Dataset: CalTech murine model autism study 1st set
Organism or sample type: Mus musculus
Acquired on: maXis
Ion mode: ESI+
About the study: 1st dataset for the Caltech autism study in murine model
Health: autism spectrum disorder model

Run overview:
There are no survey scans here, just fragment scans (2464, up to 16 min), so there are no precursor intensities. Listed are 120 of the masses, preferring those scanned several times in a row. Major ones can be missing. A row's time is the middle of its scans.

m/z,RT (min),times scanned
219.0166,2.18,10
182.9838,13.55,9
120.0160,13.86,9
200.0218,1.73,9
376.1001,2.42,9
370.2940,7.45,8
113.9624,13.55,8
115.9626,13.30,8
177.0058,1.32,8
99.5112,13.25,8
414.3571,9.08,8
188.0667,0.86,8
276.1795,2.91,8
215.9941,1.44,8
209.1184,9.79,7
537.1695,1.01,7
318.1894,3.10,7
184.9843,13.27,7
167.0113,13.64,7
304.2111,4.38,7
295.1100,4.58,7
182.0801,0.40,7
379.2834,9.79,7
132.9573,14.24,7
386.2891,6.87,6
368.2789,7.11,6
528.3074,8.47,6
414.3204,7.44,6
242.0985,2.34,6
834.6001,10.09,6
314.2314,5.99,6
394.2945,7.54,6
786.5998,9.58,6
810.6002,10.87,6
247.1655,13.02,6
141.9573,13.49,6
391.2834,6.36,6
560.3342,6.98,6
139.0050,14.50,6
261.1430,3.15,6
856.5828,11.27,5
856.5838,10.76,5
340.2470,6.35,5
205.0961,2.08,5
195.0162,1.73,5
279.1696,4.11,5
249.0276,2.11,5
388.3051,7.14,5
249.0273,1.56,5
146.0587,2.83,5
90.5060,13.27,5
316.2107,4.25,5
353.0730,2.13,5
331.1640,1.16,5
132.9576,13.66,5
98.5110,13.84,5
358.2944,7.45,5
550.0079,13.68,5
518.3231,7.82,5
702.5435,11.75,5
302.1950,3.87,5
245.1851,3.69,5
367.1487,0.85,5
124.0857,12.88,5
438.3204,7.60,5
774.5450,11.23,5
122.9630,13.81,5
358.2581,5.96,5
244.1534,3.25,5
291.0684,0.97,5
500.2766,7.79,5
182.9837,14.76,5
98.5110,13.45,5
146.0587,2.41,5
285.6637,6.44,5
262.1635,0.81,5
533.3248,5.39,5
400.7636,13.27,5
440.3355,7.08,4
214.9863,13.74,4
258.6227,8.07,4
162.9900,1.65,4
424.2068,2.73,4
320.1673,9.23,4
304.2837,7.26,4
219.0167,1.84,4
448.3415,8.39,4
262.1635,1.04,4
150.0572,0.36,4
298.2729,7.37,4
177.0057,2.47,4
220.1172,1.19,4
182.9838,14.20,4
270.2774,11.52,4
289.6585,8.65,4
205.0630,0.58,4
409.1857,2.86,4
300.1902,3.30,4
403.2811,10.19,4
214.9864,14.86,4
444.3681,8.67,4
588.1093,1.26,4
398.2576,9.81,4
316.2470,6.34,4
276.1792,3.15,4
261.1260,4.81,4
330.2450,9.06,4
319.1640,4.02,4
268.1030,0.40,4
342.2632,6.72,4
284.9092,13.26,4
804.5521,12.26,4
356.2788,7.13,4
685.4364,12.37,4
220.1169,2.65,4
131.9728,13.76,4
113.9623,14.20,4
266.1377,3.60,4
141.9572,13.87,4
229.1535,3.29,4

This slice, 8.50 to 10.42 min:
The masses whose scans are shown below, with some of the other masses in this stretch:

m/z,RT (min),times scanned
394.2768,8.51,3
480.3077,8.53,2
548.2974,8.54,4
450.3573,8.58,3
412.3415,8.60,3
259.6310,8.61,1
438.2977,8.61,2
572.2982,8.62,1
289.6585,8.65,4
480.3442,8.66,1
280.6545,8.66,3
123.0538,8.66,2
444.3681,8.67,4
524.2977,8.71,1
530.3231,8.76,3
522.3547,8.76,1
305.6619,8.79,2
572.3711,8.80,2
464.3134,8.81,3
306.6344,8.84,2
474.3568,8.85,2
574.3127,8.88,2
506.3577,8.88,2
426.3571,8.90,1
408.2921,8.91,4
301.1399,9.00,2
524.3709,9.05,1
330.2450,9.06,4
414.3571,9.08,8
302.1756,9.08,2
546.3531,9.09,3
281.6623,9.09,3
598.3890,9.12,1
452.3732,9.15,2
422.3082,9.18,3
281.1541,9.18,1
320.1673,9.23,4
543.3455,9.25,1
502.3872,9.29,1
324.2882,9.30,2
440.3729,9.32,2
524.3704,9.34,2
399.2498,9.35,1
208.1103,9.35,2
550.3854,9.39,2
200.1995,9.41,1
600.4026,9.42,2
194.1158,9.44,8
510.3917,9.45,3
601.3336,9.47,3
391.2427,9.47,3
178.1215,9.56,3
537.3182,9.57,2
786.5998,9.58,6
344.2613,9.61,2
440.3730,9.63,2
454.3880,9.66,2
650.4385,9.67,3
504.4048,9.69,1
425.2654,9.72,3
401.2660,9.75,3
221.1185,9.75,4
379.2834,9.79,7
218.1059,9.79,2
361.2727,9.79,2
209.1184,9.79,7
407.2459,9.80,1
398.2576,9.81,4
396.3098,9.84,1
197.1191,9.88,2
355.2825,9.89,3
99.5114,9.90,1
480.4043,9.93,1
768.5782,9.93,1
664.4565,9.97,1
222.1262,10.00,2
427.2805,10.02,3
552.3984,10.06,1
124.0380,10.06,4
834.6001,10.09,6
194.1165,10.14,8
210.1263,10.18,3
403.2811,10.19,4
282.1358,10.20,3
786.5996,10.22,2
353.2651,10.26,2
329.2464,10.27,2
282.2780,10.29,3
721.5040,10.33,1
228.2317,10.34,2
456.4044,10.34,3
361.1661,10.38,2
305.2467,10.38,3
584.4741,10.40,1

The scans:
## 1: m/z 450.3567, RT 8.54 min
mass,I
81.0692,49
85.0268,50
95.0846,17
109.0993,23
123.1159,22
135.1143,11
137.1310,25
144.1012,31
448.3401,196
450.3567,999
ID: Tentative composition C27H48NO4+. Estimated probability 0.83.
Peaks:
81.0692 C6H9+
85.0268 C4H5O2+
95.0846 C7H11+
109.0993 C8H13+
123.1159 C9H15+
137.1310 C10H17+
144.1012 C7H14NO2+
450.3567 precursor

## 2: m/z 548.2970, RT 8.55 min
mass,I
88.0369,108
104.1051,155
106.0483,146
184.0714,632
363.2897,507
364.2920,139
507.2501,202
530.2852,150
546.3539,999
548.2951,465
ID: The ion is C26H47NO9P+. Estimated probability 0.98. Class: Glycerophospholipids.
Peaks:
104.1051 C5H14NO+
106.0483 C3H8NO3+
184.0714 C5H15NO4P+
363.2897 C23H39O3+
530.2852 C26H45NO8P+ (loss of H2O)
548.2951 precursor

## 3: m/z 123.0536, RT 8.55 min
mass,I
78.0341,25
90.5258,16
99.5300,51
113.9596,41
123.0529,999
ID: Tentative composition C4H8N2NaO+. This ion alone may not settle the call.

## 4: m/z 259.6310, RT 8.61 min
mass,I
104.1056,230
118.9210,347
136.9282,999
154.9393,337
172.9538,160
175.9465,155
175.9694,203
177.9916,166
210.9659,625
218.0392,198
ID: Likely inorganic or metal-containing ion. This scan alone may not settle the call. Estimated probability 0.76.

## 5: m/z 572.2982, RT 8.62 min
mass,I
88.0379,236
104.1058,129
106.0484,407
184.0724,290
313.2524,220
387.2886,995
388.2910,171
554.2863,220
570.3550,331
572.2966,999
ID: A weak lead: LPS 22:5, C28H46NO9P, [M+H]+. Estimated probability 0.57.
Peaks:
88.0379 C3H6NO2+
104.1058 C5H14NO+
106.0484 C3H8NO3+
184.0724 C5H15NO4P+
313.2524 C22H33O+
387.2886 C25H39O3+
554.2863 C28H45NO8P+ (loss of H2O)
572.2966 precursor

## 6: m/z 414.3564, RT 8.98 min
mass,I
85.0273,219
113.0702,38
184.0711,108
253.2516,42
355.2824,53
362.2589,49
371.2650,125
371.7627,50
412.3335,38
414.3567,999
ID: Neutral losses: C3H9N to 355.2824. Fragments with one fitting formula: 113.0702 C5H9N2O+. No confident formula. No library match.

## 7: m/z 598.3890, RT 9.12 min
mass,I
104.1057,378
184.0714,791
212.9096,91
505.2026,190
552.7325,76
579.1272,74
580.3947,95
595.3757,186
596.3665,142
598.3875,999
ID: Tentative composition C32H57NO7P+. Estimated probability 0.78. Class: Glycerophospholipids. This scan alone may not settle the call.
Peaks:
104.1057 C5H14NO+
184.0714 C5H15NO4P+
598.3875 precursor

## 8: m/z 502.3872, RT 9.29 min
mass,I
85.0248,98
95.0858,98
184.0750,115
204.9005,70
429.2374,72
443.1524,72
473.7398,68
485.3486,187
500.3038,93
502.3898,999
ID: Fragments with one fitting formula: 95.0858 C7H11+. No confident formula. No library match.

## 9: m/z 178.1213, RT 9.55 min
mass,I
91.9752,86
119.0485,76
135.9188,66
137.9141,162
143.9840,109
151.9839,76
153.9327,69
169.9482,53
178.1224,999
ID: Tentative composition C11H16NO+. This scan alone may not settle the call.

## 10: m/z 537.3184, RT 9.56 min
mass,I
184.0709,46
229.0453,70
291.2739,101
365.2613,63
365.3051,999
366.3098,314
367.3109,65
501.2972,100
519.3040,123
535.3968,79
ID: Likely the lipid LPG 20:2 (C26H49O9P, [M+H]+). Estimated probability 0.74.
Peaks:
229.0453 C6H14O7P+
365.3051 C23H41O3+
501.2972 C26H46O7P+ (loss of 2 H2O)
519.3040 C26H48O8P+ (loss of H2O)

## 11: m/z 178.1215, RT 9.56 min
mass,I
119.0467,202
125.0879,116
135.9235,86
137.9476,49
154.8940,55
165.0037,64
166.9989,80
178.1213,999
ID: Tentative composition C11H16NO+.

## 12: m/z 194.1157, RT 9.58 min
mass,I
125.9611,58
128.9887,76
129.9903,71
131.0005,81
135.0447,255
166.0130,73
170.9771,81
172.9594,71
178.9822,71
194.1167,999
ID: The ion is C11H16NO2+. This scan alone may not settle the call.

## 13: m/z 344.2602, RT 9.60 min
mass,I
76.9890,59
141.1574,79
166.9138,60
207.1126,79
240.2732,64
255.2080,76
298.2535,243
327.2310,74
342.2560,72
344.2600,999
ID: Neutral losses: NH3 to 327.2310, CH2O2 to 298.2535. No confident formula. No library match.

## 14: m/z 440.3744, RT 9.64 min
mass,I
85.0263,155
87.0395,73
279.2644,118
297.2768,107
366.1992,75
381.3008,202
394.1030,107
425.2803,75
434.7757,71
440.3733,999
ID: Neutral losses: C3H9N to 381.3008. No confident formula. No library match.

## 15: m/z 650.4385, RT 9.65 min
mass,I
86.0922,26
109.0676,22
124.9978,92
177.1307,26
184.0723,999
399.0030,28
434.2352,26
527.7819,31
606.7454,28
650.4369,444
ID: Likely formula C33H64NO9P ([M+H]+, ion C33H65NO9P+). Estimated probability 0.83. Class: Glycerophospholipids.
Peaks:
124.9978 C2H6O4P+
184.0723 C5H15NO4P+
650.4369 precursor

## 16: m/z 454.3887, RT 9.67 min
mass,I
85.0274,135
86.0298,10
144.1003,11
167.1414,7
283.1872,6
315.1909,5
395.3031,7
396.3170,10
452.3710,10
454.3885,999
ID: A weak lead: CAR 20:1, C27H52NO4, [M]+. Estimated probability 0.59.
Peaks:
85.0274 C4H5O2+
144.1003 C7H14NO2+
167.1414 C11H19O+
283.1872 C16H27O4+
454.3885 precursor

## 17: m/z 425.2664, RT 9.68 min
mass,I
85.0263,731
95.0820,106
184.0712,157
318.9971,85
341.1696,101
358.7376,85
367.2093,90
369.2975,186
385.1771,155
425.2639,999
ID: Tentative composition C25H38NaO4+. This ion alone may not settle the call. Estimated probability 0.54.
Peaks:
85.0263 C2H6NaO2+
341.1696 C19H26NaO4+ (loss of C6H12)
425.2639 precursor

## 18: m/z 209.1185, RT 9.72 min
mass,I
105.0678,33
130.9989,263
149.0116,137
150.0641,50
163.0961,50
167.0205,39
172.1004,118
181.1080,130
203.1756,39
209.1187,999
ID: No confident formula. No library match.

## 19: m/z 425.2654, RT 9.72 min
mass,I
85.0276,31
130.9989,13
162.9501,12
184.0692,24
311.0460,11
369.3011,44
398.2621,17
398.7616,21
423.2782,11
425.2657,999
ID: Tentative composition C25H38NaO4+. This ion alone may not settle the call.

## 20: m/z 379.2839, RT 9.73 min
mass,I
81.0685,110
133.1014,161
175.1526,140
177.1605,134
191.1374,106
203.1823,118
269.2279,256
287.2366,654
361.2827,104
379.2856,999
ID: Fragments with one fitting formula: 133.1014 C10H13+. No confident formula. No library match.

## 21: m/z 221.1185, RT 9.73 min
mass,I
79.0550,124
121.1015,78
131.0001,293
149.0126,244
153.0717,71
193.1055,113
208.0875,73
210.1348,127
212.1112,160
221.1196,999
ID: Fragments with one fitting formula: 121.1015 C9H13+, 79.0550 C6H7+. No confident formula. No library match.

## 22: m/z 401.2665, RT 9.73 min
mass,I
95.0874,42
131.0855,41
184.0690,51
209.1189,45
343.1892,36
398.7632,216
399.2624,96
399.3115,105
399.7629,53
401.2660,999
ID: The ion is C23H38NaO4+. This ion alone may not settle the call.

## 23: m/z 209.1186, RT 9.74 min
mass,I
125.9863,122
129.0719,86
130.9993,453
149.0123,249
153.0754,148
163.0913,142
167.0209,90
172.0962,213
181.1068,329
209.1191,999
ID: No confident formula. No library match.

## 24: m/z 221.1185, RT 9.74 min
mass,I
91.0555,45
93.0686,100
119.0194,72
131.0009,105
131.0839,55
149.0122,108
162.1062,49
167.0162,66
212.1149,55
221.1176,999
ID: Tentative composition C13H17O3+. Possibly formed in the source.

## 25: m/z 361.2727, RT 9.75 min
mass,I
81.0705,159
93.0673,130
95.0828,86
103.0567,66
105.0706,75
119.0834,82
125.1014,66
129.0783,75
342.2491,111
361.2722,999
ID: Tentative composition C23H37O3+.

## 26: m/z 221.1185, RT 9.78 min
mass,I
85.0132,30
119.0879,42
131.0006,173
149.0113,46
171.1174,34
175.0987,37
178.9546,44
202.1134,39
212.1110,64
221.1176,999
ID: Tentative composition C13H17O3+. Possibly formed in the source.

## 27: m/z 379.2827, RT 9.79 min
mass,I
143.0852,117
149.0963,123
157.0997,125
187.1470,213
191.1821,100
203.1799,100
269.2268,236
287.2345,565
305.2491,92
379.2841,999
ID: The ion is C23H39O4+. Estimated probability 0.97.
Peaks:
143.0852 C11H11+
149.0963 C10H13O+
157.0997 C12H13+
187.1470 C14H19+
269.2268 C20H29+
287.2345 C20H31O+ (loss of C3H8O3)
379.2841 precursor

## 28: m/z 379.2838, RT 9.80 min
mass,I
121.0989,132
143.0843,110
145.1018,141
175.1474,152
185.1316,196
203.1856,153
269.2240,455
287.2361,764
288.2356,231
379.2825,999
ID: Likely formula C23H38O4 ([M+H]+, ion C23H39O4+). Estimated probability 0.94.
Peaks:
143.0843 C11H11+
175.1474 C13H19+
185.1316 C14H17+
269.2240 C20H29+
287.2361 C20H31O+ (loss of C3H8O3)
379.2825 precursor

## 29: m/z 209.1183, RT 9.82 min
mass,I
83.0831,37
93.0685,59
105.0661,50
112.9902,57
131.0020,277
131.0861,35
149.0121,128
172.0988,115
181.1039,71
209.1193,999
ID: No confident formula. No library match.

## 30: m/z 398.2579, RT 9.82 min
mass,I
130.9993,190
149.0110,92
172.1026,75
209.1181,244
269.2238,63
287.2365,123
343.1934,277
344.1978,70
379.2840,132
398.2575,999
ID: No confident formula. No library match.

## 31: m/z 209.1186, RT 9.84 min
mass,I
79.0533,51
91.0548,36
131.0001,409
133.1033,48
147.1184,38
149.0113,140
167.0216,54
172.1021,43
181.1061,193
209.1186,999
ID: Fragments with one fitting formula: 91.0548 C7H7+. No confident formula. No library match.

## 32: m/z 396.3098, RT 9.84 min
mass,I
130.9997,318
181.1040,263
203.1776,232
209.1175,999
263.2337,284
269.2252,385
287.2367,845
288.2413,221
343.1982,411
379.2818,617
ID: Appears at about the same time as scan 28, and the two masses fit one molecule, C23H38O4, as [M+H]+ there and [M+NH4]+ here. A weak lead: MG 20:4, C23H38O4, [M+NH4]+. Estimated probability 0.54.
Peaks:
203.1776 C15H23+
209.1175 C12H17O3+
263.2337 C18H31O+
269.2252 C20H29+
287.2367 C20H31O+
379.2818 C23H39O4+ (loss of NH3)

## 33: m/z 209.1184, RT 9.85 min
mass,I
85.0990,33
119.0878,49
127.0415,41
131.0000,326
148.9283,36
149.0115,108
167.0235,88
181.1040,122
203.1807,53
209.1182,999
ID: No confident formula. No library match.

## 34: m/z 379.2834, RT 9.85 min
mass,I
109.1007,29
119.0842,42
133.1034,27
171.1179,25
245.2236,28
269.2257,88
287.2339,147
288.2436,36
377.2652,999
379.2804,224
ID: Comes out with scan 32, and the two masses fit one molecule, C23H38O4, as [M+NH4]+ there and [M+H]+ here. That would make the ion C23H39O4+.

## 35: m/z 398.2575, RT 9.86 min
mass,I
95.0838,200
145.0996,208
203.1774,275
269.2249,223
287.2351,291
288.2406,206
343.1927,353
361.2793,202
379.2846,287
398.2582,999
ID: No confident formula. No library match.

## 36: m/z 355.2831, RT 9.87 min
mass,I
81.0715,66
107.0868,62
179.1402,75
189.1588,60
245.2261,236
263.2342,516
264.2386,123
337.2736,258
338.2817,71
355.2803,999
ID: Likely the lipid MG 18:2 (C21H38O4, [M+H]+). Estimated probability 0.88.
Peaks:
245.2261 C18H29+
263.2342 C18H31O+ (loss of C3H8O3)
337.2736 C21H37O3+ (loss of H2O)
355.2803 precursor

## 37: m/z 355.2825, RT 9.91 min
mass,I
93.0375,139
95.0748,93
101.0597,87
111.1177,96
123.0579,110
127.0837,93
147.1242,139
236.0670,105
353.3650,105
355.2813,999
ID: Tentative composition C21H39O4+.

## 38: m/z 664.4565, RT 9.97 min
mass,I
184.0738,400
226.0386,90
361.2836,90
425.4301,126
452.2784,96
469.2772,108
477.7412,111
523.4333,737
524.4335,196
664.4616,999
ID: Neutral losses: C2H8NO4P to 523.4333. No confident formula. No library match.

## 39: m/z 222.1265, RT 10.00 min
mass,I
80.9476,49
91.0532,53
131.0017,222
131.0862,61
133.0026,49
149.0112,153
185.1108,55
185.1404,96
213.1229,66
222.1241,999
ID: No confident formula. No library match.

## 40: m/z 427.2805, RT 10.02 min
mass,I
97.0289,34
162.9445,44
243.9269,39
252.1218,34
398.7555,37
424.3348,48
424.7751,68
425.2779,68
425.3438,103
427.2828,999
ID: Tentative composition C25H40NaO4+. This ion alone may not settle the call.

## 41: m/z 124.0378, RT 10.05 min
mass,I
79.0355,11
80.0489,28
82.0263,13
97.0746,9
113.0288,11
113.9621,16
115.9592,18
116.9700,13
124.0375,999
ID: Tentative composition C6H6NO2+. This scan alone may not settle the call.

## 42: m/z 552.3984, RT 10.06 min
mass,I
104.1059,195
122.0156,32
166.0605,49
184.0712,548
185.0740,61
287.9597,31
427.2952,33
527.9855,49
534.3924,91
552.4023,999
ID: Fragments are those of a lysophosphatidylcholine. Mass fits LPC 20:0, C28H58NO7P, as [M+H]+. Branching and the place of the chain on the backbone are not determined.
Peaks:
104.1059 C5H14NO+
166.0605 C5H13NO3P+
184.0712 C5H15NO4P+
534.3924 C28H57NO6P+ (loss of H2O)
552.4023 precursor

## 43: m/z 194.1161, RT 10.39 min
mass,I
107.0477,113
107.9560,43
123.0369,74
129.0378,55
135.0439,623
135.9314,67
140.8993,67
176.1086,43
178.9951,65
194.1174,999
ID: Tentative composition C11H16NO2+. Estimated probability 0.82.
Peaks:
107.0477 C7H7O+ (loss of C4H9NO)
135.0439 C8H7O2+ (loss of C3H9N)
194.1174 precursor

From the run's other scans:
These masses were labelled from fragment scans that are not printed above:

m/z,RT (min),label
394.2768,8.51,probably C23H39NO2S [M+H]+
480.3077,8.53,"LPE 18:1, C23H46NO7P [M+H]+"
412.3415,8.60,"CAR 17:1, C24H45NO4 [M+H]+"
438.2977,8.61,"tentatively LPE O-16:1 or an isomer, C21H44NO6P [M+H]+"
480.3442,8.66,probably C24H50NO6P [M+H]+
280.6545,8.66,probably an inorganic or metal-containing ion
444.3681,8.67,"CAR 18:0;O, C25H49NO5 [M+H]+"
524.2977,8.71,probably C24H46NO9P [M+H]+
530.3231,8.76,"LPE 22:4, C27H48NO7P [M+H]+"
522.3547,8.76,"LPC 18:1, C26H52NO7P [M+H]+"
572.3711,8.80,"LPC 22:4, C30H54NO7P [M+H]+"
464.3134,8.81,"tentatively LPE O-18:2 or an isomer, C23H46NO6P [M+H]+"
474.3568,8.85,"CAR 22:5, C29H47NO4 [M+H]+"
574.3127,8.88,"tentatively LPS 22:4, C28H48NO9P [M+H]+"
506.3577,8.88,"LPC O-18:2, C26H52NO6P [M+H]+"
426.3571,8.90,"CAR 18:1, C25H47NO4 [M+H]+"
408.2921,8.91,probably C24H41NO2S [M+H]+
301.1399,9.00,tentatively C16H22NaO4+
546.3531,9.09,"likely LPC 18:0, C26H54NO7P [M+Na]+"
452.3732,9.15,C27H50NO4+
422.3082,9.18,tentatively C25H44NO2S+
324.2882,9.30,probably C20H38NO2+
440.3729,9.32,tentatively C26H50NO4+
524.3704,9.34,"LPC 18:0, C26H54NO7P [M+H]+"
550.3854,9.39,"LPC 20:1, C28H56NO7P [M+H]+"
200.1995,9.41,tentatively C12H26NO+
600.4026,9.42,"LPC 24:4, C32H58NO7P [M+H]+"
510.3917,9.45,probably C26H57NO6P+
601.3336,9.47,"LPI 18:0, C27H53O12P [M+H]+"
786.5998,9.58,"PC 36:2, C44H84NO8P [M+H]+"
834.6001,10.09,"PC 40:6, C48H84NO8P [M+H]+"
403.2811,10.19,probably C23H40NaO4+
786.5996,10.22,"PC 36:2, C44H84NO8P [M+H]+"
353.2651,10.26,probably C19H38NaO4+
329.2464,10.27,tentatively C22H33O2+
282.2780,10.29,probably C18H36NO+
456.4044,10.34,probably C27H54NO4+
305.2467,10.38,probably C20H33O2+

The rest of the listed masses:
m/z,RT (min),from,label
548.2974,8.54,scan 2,C26H47NO9P+
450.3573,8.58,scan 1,tentatively C27H48NO4+
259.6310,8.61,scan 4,probably an inorganic or metal-containing ion
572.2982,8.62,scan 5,"tentatively LPS 22:5, C28H46NO9P [M+H]+"
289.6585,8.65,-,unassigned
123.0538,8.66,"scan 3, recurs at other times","tentatively C4H8N2NaO+ (perhaps background, or a peak's tail)"
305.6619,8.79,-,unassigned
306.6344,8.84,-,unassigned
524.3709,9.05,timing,probably [M+H]+ of the molecule that gives 546.3531 (likely LPC 18:0)
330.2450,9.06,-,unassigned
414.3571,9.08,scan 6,unassigned
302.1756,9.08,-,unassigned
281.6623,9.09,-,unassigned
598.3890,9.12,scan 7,tentatively C32H57NO7P+
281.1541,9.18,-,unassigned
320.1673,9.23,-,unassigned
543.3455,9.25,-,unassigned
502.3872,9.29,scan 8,unassigned
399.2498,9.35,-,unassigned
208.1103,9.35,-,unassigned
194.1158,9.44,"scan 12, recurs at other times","probably C11H16NO2+ (perhaps background, or a peak's tail)"
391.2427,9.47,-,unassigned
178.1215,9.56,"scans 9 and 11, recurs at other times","tentatively C11H16NO+ (perhaps background, or a peak's tail)"
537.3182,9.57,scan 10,"likely LPG 20:2, C26H49O9P [M+H]+"
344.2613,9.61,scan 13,unassigned
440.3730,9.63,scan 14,unassigned
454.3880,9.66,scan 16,"tentatively CAR 20:1, C27H52NO4 [M]+"
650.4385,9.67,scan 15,probably C33H64NO9P [M+H]+
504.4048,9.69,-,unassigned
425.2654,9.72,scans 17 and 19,tentatively C25H38NaO4+
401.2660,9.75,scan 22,probably C23H38NaO4+
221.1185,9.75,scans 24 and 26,tentatively C13H17O3+
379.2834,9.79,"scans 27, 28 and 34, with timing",probably [M+H]+ of the molecule that gives 396.3098 (tentatively MG 20:4)
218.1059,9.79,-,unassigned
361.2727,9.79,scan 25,tentatively C23H37O3+
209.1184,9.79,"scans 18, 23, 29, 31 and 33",unassigned
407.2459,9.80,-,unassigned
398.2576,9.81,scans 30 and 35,unassigned
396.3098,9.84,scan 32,"tentatively MG 20:4, C23H38O4 [M+NH4]+"
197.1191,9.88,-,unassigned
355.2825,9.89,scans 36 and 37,"likely MG 18:2, C21H38O4 [M+H]+"
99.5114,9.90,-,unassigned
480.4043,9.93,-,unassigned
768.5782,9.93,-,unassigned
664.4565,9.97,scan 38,unassigned
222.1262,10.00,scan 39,unassigned
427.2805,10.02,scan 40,tentatively C25H40NaO4+
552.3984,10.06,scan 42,"LPC 20:0, C28H58NO7P [M+H]+"
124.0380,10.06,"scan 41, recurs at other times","tentatively C6H6NO2+ (perhaps background, or a peak's tail)"
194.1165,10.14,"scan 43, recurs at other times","tentatively C11H16NO2+ (perhaps background, or a peak's tail)"
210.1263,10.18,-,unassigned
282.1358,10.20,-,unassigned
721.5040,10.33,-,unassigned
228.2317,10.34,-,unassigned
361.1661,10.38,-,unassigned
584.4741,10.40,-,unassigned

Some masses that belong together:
- At 9.09 min, 2 masses probably come from one molecule, likely LPC 18:0 (C26H54NO7P): 546.3531 [M+Na]+ and 524.3709 [M+H]+.
- At 9.84 min, 2 masses probably come from one molecule, tentatively MG 20:4 (C23H38O4): 396.3098 [M+NH4]+ and 379.2834 [M+H]+.